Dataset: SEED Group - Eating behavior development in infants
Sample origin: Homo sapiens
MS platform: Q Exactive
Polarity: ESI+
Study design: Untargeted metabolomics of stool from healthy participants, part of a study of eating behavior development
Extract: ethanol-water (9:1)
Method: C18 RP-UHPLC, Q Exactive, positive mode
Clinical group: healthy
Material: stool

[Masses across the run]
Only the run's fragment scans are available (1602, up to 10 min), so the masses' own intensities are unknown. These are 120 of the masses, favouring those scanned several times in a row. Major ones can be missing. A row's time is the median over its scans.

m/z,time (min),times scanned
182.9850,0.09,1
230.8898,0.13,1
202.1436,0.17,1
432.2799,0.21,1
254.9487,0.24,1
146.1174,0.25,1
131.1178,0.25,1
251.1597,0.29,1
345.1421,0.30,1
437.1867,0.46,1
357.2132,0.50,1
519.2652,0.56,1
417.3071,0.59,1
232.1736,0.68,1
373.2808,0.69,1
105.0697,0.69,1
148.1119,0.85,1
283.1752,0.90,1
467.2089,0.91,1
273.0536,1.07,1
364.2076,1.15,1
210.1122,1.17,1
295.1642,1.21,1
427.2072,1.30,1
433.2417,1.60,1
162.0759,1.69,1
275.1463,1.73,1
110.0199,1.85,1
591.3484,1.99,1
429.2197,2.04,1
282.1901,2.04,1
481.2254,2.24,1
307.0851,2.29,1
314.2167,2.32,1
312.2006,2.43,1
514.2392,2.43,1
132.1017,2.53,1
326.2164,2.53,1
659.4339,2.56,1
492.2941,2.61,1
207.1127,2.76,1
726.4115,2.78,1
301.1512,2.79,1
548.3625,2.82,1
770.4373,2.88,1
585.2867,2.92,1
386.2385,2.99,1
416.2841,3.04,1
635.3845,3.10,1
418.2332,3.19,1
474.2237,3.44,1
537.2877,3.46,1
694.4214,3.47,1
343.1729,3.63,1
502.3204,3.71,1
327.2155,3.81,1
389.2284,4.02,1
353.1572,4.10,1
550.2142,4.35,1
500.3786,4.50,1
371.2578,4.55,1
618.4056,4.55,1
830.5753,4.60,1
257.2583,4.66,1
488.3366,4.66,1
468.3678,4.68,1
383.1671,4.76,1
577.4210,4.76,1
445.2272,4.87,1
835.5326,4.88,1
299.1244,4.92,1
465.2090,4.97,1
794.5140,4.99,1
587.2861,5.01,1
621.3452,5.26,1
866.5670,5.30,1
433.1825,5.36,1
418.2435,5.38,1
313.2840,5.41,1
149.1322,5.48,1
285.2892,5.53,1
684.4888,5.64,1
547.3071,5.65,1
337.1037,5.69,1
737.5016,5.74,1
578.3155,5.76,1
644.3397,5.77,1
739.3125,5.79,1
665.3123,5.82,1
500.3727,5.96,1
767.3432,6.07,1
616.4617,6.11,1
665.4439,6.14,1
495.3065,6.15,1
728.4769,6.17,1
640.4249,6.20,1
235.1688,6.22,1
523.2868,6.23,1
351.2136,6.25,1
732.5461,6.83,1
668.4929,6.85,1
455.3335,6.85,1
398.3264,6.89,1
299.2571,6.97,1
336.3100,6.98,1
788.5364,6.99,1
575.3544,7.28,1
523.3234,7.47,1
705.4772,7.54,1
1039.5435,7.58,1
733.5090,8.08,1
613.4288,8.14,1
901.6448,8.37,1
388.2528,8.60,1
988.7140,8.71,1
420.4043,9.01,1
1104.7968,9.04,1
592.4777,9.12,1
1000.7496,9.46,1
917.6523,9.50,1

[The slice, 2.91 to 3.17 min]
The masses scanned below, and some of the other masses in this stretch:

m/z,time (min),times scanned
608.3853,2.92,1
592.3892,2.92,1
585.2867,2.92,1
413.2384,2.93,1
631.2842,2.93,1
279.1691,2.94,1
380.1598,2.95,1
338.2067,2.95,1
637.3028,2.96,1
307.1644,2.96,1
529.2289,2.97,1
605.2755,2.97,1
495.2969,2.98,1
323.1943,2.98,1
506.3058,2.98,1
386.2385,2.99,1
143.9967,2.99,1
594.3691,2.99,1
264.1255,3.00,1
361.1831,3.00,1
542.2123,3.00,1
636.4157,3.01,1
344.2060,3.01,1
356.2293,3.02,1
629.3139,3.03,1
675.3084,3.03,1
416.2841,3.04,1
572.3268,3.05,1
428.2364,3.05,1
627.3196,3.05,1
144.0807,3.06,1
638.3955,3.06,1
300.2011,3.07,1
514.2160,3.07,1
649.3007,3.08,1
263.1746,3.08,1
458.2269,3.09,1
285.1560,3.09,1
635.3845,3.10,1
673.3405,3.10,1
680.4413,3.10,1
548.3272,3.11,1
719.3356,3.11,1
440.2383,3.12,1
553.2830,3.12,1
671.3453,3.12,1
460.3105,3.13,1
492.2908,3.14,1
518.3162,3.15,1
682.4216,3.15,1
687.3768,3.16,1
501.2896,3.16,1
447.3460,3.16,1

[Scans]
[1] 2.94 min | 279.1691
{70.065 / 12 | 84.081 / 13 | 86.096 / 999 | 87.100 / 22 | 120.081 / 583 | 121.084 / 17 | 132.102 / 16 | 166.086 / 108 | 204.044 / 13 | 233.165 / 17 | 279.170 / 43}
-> [M+H]+ of C15H22N2O3; a weak lead is H-Leu-Phe-OH, CC(C)CC(N)C(=O)NC(Cc1ccccc1)C(=O)O or something close to it. Class: Carboxylic acids and derivatives.
Peaks: 86.096 C5H12N+; 120.081 C8H10N+; 166.086 C9H12NO2+; 279.170 C15H23N2O3+ (precursor)

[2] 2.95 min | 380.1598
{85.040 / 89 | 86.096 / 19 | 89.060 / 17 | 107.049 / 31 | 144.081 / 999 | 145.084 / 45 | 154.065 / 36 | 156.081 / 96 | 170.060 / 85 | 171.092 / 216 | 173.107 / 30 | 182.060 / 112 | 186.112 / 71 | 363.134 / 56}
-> C21H22N3O4+; most likely C21H21N3O4 as [M+H]+. No structure assigned.
Peaks: 85.040 C3H5N2O+; 144.081 C10H10N+; 156.081 C11H10N+; 170.060 C11H8NO+; 171.092 C11H11N2+; 182.060 C12H8NO+; 186.112 C9H16NO3+; 363.134 C21H19N2O4+ loss of NH3
Ranked candidates for C21H21N3O4 [M+H]+: 0.13 O=C(O)C(Cc1ccc(O)cc1)NC(=O)C1Cc2c([nH]c3ccccc23)CN1 (in silico); 0.87 not listed

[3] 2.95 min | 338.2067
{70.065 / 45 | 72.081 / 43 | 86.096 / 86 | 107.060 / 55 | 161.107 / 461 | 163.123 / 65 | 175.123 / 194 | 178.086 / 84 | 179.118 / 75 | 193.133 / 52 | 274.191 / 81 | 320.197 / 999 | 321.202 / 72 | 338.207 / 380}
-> C17H28N3O4+; most likely C17H27N3O4 as [M+H]+. No structure assigned. Class: Carboxylic acids and derivatives.
Peaks: 70.065 C4H8N+; 72.081 C4H10N+; 86.096 C5H12N+; 107.060 C6H7N2+; 161.107 C10H13N2+; 163.123 C10H15N2+; 175.123 C11H15N2+; 178.086 C10H12NO2+; 179.118 C10H15N2O+; 193.133 C11H17N2O+; 274.191 C16H24N3O+ loss of CH2O2 + H2O; 320.197 C17H26N3O3+ loss of H2O; 338.207 C17H28N3O4+ (precursor)

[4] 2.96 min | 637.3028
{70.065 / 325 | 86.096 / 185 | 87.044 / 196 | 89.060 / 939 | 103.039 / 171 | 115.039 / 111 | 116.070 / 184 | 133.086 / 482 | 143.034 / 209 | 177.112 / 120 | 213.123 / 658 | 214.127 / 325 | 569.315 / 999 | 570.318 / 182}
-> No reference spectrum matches. No formula scored well. Fragments with one fitting formula: 143.034 C6H7O4+, 116.070 C5H10NO2+, 115.039 C5H7O3+, 103.039 C4H7O3+, 89.060 C4H9O2+, 87.044 C4H7O2+, 86.096 C5H12N+, 70.065 C4H8N+.

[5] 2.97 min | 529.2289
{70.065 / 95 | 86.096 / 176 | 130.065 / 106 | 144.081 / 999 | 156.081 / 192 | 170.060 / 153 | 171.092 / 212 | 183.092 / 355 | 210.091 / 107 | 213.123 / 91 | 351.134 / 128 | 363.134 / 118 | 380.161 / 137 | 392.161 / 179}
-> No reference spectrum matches. Formula candidates: C26H33N4O8+, score 0.14. Fragments with one fitting formula: 171.092 C11H11N2+, 156.081 C11H10N+, 144.081 C10H10N+, 130.065 C9H8N+, 86.096 C5H12N+, 70.065 C4H8N+.

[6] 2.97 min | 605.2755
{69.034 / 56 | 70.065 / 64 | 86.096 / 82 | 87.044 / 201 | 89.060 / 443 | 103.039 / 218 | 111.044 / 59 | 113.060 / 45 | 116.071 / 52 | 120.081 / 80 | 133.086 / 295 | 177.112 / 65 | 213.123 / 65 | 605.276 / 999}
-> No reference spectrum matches. Formula candidates: C23H45N2O16+, score 0.82. Assuming C23H45N2O16+: fragments: 213.123 C10H17N2O3+, 177.112 C8H17O4+, 120.081 C8H10N+, 116.071 C5H10NO2+, 113.060 C6H9O2+, 111.044 C6H7O2+, 103.039 C4H7O3+, 89.060 C4H9O2+, 87.044 C4H7O2+, 86.096 C5H12N+, 70.065 C4H8N+, 69.034 C4H5O+.

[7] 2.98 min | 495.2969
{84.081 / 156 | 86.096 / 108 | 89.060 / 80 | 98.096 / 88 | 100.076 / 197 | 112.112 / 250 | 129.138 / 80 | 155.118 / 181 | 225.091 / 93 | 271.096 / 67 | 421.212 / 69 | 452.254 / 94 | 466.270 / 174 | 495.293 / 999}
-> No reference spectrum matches. Formula candidates: C28H39N4O4+, score 0.36; C27H44ClN2O4+, score 0.08. Fragments with one fitting formula: 155.118 C8H15N2O+, 129.138 C7H17N2+, 112.112 C7H14N+, 100.076 C5H10NO+, 98.096 C6H12N+, 89.060 C4H9O2+, 86.096 C5H12N+, 84.081 C5H10N+.

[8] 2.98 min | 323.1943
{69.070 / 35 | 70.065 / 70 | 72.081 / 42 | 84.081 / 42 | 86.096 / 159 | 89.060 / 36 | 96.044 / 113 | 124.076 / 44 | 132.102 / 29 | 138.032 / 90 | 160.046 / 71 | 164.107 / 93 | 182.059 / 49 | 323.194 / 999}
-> Best ion formula, uncertain: C15H28N2NaO4+. This ion alone may not settle the call.
Peaks: 69.070 C5H9+; 70.065 C4H8N+; 72.081 C4H10N+; 84.081 C5H10N+; 86.096 C5H12N+; 96.044 C5H6NO+; 124.076 C7H10NO+; 132.102 C6H14NO2+; 164.107 C10H14NO+; 323.194 C15H28N2NaO4+ (precursor)

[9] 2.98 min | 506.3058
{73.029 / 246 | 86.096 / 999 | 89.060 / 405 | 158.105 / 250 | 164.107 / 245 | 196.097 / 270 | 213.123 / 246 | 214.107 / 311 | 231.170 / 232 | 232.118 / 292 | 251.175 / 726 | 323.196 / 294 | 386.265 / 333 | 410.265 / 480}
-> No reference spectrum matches. No formula scored well. Fragments with one fitting formula: 164.107 C10H14NO+, 89.060 C4H9O2+, 86.096 C5H12N+, 73.029 C3H5O2+.

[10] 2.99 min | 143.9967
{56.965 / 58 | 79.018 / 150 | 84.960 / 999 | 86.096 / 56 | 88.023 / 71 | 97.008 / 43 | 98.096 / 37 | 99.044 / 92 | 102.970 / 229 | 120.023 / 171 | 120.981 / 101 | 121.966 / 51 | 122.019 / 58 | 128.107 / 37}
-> Likely inorganic or metal-containing ion.

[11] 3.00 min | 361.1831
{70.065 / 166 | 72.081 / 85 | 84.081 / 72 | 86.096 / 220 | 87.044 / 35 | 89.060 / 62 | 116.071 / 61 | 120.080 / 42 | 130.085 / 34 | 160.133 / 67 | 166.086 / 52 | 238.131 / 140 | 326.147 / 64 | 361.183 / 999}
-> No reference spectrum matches. No formula scored well. Mass differences fit H2O + NH3 to 326.147. Fragments with one fitting formula: 160.133 C8H18NO2+, 120.080 C8H10N+, 116.071 C5H10NO2+, 89.060 C4H9O2+, 87.044 C4H7O2+, 86.096 C5H12N+, 84.081 C5H10N+, 72.081 C4H10N+, 70.065 C4H8N+.

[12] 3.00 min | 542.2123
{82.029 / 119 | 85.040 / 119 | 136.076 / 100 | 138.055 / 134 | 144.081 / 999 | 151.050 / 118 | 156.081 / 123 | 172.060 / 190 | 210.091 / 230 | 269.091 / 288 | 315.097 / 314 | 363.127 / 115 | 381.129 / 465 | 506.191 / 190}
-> Best ion formula, uncertain: C27H32N3O9+.
Peaks: 82.029 C4H4NO+; 85.040 C3H5N2O+; 136.076 C8H10NO+; 138.055 C7H8NO2+; 144.081 C10H10N+; 151.050 C7H7N2O2+; 156.081 C11H10N+; 172.060 C7H10NO4+; 210.091 C14H12NO+; 269.091 C15H13N2O3+; 315.097 C16H15N2O5+; 363.127 C13H21N3O9+•; 381.129 C17H21N2O8+; 506.191 C27H28N3O7+ loss of 2 H2O

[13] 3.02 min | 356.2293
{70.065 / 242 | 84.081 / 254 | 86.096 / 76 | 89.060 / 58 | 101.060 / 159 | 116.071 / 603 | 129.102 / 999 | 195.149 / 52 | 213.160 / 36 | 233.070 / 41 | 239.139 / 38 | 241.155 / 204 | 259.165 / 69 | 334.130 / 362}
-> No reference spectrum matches. No formula scored well. Fragments with one fitting formula: 129.102 C6H13N2O+, 116.071 C5H10NO2+, 101.060 C5H9O2+, 89.060 C4H9O2+, 86.096 C5H12N+, 84.081 C5H10N+, 70.065 C4H8N+.

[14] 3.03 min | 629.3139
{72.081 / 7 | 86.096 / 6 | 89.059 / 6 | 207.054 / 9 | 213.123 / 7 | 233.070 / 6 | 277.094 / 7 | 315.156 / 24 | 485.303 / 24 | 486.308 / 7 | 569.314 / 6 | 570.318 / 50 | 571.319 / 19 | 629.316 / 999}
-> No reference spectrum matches. No formula scored well. Fragments with one fitting formula: 89.059 C4H9O2+, 86.096 C5H12N+, 72.081 C4H10N+.

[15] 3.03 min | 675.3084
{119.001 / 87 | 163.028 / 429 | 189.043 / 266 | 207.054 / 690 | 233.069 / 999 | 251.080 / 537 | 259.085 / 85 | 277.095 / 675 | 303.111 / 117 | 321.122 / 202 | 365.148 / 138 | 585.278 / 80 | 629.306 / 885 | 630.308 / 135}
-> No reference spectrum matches. No formula scored well.

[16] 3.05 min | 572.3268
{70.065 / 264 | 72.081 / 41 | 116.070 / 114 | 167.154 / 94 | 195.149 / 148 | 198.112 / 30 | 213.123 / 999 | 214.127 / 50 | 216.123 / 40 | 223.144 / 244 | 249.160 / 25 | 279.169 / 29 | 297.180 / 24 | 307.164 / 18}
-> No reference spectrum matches. No formula scored well. Fragments with one fitting formula: 167.154 C10H19N2+, 116.070 C5H10NO2+, 70.065 C4H8N+.

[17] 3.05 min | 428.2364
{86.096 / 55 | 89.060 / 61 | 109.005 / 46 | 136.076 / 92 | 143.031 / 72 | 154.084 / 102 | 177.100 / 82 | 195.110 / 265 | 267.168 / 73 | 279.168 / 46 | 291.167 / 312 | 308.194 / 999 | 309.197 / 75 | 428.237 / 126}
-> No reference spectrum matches. No formula scored well. Fragments with one fitting formula: 136.076 C8H10NO+, 89.060 C4H9O2+, 86.096 C5H12N+.

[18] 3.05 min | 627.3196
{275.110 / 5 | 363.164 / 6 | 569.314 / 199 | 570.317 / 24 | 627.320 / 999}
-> Best ion formula, uncertain: C26H52NaO15+. A better scan would help confirm this.

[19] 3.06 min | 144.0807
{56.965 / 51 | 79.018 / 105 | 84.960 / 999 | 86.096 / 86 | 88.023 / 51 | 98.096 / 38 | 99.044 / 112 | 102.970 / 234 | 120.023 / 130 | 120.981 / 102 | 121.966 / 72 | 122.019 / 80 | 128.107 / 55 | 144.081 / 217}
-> Best ion formula, uncertain: C10H10N+. Some main peaks are unassigned, so the spectrum may be mixed.

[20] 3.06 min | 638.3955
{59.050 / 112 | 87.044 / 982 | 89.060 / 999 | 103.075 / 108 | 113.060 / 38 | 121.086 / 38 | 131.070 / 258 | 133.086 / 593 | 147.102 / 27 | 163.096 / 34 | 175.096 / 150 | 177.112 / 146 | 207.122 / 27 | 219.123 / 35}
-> C27H60NO15+; most likely C27H56O15 as [M+NH4]+. No structure assigned.
Peaks: 59.050 C3H7O+; 87.044 C4H7O2+; 89.060 C4H9O2+; 103.075 C5H11O2+; 131.070 C6H11O3+; 175.096 C8H15O4+; 177.112 C8H17O4+

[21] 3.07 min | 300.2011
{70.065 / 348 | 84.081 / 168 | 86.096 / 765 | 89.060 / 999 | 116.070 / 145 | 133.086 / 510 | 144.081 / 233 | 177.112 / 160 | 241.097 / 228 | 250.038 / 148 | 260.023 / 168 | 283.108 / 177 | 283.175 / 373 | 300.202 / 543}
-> Best ion formula, uncertain: C12H30NO7+.
Peaks: 89.060 C4H9O2+; 283.175 C12H27O7+ loss of NH3; 300.202 C12H30NO7+ (precursor)

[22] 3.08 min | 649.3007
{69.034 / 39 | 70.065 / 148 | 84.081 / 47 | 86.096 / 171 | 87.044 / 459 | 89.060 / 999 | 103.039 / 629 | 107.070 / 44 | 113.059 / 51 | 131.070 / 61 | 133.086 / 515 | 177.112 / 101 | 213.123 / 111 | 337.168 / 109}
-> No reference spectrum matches. Formula candidates: C25H49N2O17+, score 0.30. Fragments with one fitting formula: 103.039 C4H7O3+, 89.060 C4H9O2+, 87.044 C4H7O2+, 86.096 C5H12N+, 70.065 C4H8N+.

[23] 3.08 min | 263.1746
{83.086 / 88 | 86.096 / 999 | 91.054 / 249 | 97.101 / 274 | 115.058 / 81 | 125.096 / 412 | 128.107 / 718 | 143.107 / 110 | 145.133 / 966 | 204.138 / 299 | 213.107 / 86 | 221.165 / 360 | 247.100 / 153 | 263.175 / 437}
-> [M+H]+ of C15H22N2O2; best candidate, uncertain: N1-acetyl-N7-phenylacetyl cadaverine, CC(=O)NCCCCCNC(=O)Cc1ccccc1. Class: Benzene and substituted derivatives.
Peaks: 83.086 C6H11+; 86.096 C5H12N+; 91.054 C7H7+; 97.101 C7H13+; 125.096 C8H13O+; 128.107 C7H14NO+; 143.107 C8H15O2+; 145.133 C7H17N2O+; 204.138 C13H18NO+ loss of C2H5NO; 221.165 C13H21N2O+ loss of C2H2O; 263.175 C15H23N2O2+ (precursor)
Ranked candidates for C15H22N2O2 [M+H]+: 0.66 N1-acetyl-N7-phenylacetyl cadaverine, CC(=O)NCCCCCNC(=O)Cc1ccccc1; 0.34 not listed

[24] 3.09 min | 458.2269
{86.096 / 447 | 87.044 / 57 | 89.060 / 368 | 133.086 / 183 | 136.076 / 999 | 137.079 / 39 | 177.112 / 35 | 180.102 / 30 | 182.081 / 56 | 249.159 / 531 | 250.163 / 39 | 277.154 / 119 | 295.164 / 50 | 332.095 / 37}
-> C24H32N3O6+; most likely C24H31N3O6 as [M+H]+. No structure assigned. Class: Polypeptides.
Peaks: 86.096 C5H12N+; 87.044 C4H7O2+; 136.076 C8H10NO+; 182.081 C9H12NO3+; 249.159 C14H21N2O2+; 277.154 C15H21N2O3+; 295.164 C15H23N2O4+
Ranked candidates for C24H31N3O6 [M+H]+: 0.24 Tyr-Leu-Tyr, CC(C)CC(NC(=O)C(N)Cc1ccc(O)cc1)C(=O)NC(Cc1ccc(O)cc1)C(=O)O; 0.76 not listed

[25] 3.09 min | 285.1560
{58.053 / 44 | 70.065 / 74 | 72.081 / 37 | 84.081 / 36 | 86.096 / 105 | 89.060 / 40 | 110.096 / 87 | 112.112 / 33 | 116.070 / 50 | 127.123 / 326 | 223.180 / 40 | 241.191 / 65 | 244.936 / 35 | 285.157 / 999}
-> Elutes with scan 23, and together they fit one molecule, C15H22N2O2, as [M+H]+ there and [M+Na]+ here. [M+Na]+ of C15H22N2O2; best candidate, uncertain: N1-acetyl-N7-phenylacetyl cadaverine, CC(=O)NCCCCCNC(=O)Cc1ccccc1. This ion alone may not settle the call.
Peaks: 70.065 C4H8N+; 72.081 C4H10N+; 84.081 C5H10N+; 86.096 C5H12N+; 110.096 C7H12N+; 112.112 C7H14N+; 116.070 C5H10NO2+; 127.123 C7H15N2+; 285.157 C15H22N2NaO2+ (precursor)

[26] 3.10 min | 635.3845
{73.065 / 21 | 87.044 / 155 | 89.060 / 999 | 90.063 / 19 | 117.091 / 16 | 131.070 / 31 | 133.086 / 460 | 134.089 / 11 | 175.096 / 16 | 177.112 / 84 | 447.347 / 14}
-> Likely HO-PEG14-OH, OCCOCCOCCOCCOCCOCCOCCOCCOCCOCCOCCOCCOCCOCCO (C28H58O15, [M+H]+). Class: Organooxygen compounds.
Peaks: 87.044 C4H7O2+; 89.060 C4H9O2+ (*CCOCCO); 177.112 C8H17O4+ (*CCOCCOCCOCCO)
Ranked candidates for C28H58O15 [M+H]+: 0.83 HO-PEG14-OH, OCCOCCOCCOCCOCCOCCOCCOCCOCCOCCOCCOCCOCCOCCO; 0.17 not listed

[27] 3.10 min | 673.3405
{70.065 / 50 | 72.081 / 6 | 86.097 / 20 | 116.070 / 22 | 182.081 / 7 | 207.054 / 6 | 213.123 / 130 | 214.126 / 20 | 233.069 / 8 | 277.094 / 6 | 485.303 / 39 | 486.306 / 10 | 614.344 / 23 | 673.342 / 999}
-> Comes out with scan 26, and together they fit one molecule, C28H58O15, as [M+H]+ there and [M+K]+ here. From this scan alone: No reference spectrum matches. No formula scored well. Fragments with one fitting formula: 116.070 C5H10NO2+, 86.097 C5H12N+, 70.065 C4H8N+.

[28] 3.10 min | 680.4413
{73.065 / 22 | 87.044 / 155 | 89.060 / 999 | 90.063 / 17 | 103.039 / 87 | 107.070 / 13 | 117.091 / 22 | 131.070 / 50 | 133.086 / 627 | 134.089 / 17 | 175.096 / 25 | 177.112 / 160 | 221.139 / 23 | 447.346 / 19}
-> C30H66NO15+; most likely C30H62O15 as [M+NH4]+. No structure assigned. Class: Organooxygen compounds.
Peaks: 87.044 C4H7O2+; 89.060 C4H9O2+; 103.039 C4H7O3+; 131.070 C6H11O3+; 177.112 C8H17O4+
Ranked candidates for C30H62O15 [M+NH4]+: 0.43 CCOCCOCCOCCOCCOCCOCCOCCOCCOCCOCCOCCOCCOCCOCCO; 0.17 OCCOCCOCCOCCOCCOCCOCCCCOCCOCCOCCOCCOCCOCCOCCO; 0.40 not listed

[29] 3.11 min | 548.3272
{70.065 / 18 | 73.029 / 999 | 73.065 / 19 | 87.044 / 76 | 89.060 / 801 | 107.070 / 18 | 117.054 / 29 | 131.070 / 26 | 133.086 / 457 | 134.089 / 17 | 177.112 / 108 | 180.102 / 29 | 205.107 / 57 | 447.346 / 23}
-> C23H50NO13+; most likely C23H46O13 as [M+NH4]+. No structure assigned. Class: Carboxylic acids and derivatives.
Peaks: 73.029 C3H5O2+; 87.044 C4H7O2+; 89.060 C4H9O2+; 177.112 C8H17O4+; 205.107 C9H17O5+
Ranked candidates for C23H46O13 [M+NH4]+: 0.20 O=COCCOCCOCCOCCOCCOCCOCCOCCOCCOCCOCCO (in silico); 0.80 not listed

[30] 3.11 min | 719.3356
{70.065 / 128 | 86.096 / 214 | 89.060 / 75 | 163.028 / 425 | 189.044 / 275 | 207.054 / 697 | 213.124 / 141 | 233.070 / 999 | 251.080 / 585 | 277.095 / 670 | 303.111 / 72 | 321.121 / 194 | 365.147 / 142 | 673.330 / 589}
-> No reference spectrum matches. No formula scored well. Mass differences fit CH2O2 to 673.330. Fragments with one fitting formula: 89.060 C4H9O2+, 86.096 C5H12N+, 70.065 C4H8N+.

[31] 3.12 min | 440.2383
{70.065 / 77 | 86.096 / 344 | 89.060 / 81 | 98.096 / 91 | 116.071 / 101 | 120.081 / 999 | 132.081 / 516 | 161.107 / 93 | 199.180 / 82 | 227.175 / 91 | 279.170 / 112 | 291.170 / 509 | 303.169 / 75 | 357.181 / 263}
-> Best ion formula, uncertain: C21H34N3O7+.
Peaks: 70.065 C4H8N+; 86.096 C5H12N+; 89.060 C4H9O2+; 98.096 C6H12N+; 116.071 C5H10NO2+; 120.081 C8H10N+; 132.081 C9H10N+; 161.107 C10H13N2+; 199.180 C11H23N2O+; 227.175 C12H23N2O2+; 279.170 C15H23N2O3+; 291.170 C16H23N2O3+; 303.169 C17H23N2O3+; 357.181 C20H25N2O4+

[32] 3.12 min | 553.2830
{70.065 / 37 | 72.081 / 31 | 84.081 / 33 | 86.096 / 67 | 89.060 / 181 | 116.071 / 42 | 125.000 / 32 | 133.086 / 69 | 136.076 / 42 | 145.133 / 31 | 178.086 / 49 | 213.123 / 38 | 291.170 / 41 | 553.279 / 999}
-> Appears at about the same time as scan 29, and the two masses fit one molecule, C23H46O13, as [M+NH4]+ there and [M+Na]+ here. From this scan alone: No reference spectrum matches. Formula candidates: C24H42N4NaO9+, score 0.09. Fragments with one fitting formula: 145.133 C7H17N2O+, 136.076 C8H10NO+, 116.071 C5H10NO2+, 89.060 C4H9O2+, 86.096 C5H12N+, 84.081 C5H10N+, 72.081 C4H10N+, 70.065 C4H8N+.

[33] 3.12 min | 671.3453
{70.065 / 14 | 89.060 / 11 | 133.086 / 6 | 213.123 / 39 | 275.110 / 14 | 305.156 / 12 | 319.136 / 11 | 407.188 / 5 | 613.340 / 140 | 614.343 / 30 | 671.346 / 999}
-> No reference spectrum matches. No formula scored well. Fragments with one fitting formula: 89.060 C4H9O2+, 70.065 C4H8N+.

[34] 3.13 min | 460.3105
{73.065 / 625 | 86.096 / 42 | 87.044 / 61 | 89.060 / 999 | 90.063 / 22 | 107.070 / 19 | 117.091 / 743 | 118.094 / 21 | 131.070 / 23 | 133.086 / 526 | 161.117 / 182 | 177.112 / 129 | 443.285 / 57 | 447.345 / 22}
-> Likely PEG-10EO, CCOCCOCCOCCOCCOCCOCCOCCOCCOCCO (C20H42O10, [M+NH4]+). Class: Organooxygen compounds.
Peaks: 73.065 C4H9O+ (*CCOCC); 87.044 C4H7O2+; 89.060 C4H9O2+; 117.091 C6H13O2+ (*CCOCCOCC); 161.117 C8H17O3+ (*CCOCCOCCOCC); 177.112 C8H17O4+; 443.285 C20H43O10+ loss of NH3
Ranked candidates for C20H42O10 [M+NH4]+: 0.74 PEG-10EO, CCOCCOCCOCCOCCOCCOCCOCCOCCOCCO; 0.26 not listed

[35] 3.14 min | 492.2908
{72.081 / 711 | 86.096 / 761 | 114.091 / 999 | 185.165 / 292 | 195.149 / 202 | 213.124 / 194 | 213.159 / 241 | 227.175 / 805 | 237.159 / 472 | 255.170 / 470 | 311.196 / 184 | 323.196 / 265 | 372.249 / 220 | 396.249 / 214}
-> C22H42N3O9+; most likely C22H41N3O9 as [M+H]+. No structure assigned.
Peaks: 72.081 C4H10N+; 86.096 C5H12N+; 114.091 C6H12NO+; 185.165 C10H21N2O+; 195.149 C11H19N2O+; 213.124 C10H17N2O3+; 213.159 C11H21N2O2+; 227.175 C12H23N2O2+; 237.159 C13H21N2O2+; 255.170 C13H23N2O3+; 311.196 C16H27N2O4+; 372.249 C18H34N3O5+; 396.249 C20H34N3O5+

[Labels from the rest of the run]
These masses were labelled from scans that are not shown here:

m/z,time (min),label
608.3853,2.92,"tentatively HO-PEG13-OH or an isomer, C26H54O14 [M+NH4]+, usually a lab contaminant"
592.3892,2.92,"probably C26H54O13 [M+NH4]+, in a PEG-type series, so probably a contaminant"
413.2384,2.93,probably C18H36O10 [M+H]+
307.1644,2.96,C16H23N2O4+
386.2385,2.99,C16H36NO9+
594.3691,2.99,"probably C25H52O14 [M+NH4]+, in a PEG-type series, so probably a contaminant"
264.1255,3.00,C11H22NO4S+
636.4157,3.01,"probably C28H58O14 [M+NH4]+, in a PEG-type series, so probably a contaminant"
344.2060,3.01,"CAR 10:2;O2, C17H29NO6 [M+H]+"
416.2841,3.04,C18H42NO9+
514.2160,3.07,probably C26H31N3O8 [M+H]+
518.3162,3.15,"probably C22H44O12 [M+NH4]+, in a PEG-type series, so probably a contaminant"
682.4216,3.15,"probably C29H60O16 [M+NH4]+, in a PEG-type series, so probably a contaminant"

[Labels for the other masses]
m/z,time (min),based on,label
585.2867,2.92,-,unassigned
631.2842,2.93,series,"probably a PEG-type polymer or detergent, in a series 44.026 Da apart in neutral mass"
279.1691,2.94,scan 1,"tentatively H-Leu-Phe-OH or an isomer, C15H22N2O3 [M+H]+"
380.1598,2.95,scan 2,probably C21H21N3O4 [M+H]+
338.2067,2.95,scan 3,probably C17H27N3O4 [M+H]+
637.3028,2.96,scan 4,unassigned
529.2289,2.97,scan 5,unassigned
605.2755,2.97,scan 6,unassigned
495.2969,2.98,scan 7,unassigned
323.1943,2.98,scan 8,tentatively C15H28N2NaO4+
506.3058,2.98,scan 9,unassigned
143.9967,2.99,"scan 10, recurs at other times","probably an inorganic or metal-containing ion (perhaps background, or a peak's tail)"
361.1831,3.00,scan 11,unassigned
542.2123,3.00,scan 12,tentatively C27H32N3O9+
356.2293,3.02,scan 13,unassigned
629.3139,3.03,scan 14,unassigned
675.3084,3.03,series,"probably a PEG-type polymer or detergent, in a series 44.026 Da apart in neutral mass"
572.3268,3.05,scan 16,unassigned
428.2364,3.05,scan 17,unassigned
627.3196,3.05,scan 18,tentatively C26H52NaO15+
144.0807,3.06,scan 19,tentatively C10H10N+ (the spectrum may be mixed)
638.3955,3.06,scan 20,"probably C27H56O15 [M+NH4]+, in a PEG-type series, so probably a contaminant"
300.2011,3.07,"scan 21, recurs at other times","tentatively C12H30NO7+ (perhaps background, or a peak's tail)"
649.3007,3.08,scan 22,unassigned
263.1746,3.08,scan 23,"tentatively N1-acetyl-N7-phenylacetyl cadaverine, C15H22N2O2 [M+H]+"
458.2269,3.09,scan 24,probably C24H31N3O6 [M+H]+
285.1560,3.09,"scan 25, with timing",probably [M+Na]+ of the molecule that gives 263.1746 (tentatively N1-acetyl-N7-phenylacetyl cadaverine)
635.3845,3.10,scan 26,"likely HO-PEG14-OH, C28H58O15 [M+H]+, usually a lab contaminant"
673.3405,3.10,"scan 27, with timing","probably [M+K]+ of the molecule that gives 635.3845 (likely HO-PEG14-OH), usually a lab contaminant"
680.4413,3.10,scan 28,"probably C30H62O15 [M+NH4]+, in a PEG-type series, so probably a contaminant"
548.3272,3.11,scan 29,probably C23H46O13 [M+NH4]+
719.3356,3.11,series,"probably a PEG-type polymer or detergent, in a series 44.026 Da apart in neutral mass"
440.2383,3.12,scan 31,tentatively C21H34N3O7+
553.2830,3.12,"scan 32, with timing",probably [M+Na]+ of the molecule that gives 548.3272 (C23H46O13)
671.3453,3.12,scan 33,unassigned
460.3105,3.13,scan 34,"likely PEG-10EO, C20H42O10 [M+NH4]+, usually a lab contaminant"
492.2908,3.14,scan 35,probably C22H41N3O9 [M+H]+
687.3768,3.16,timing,"probably [M+Na]+ of the molecule that gives 682.4216 (C29H60O16), in a PEG-type series, so probably a contaminant"
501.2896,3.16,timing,"probably [M+H]+ of the molecule that gives 518.3162 (C22H44O12), in a PEG-type series, so probably a contaminant"
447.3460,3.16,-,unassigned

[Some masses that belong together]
- At 3.08 min, 2 masses probably come from one molecule, tentatively N1-acetyl-N7-phenylacetyl cadaverine (C15H22N2O2): 263.1746 [M+H]+ and 285.1560 [M+Na]+.
- At 3.10 min, 2 masses probably come from one molecule, likely HO-PEG14-OH (C28H58O15), usually a lab contaminant: 635.3845 [M+H]+ and 673.3405 [M+K]+.
- At 3.11 min, 2 masses probably come from one molecule, C23H46O13: 548.3272 [M+NH4]+ and 553.2830 [M+Na]+.
- At 3.15 min, 2 masses probably come from one molecule, C22H44O12, in a PEG-type series, so probably a contaminant: 518.3162 [M+NH4]+ and 501.2896 [M+H]+.
- At 3.15 min, 2 masses probably come from one molecule, C29H60O16, in a PEG-type series, so probably a contaminant: 682.4216 [M+NH4]+ and 687.3768 [M+Na]+.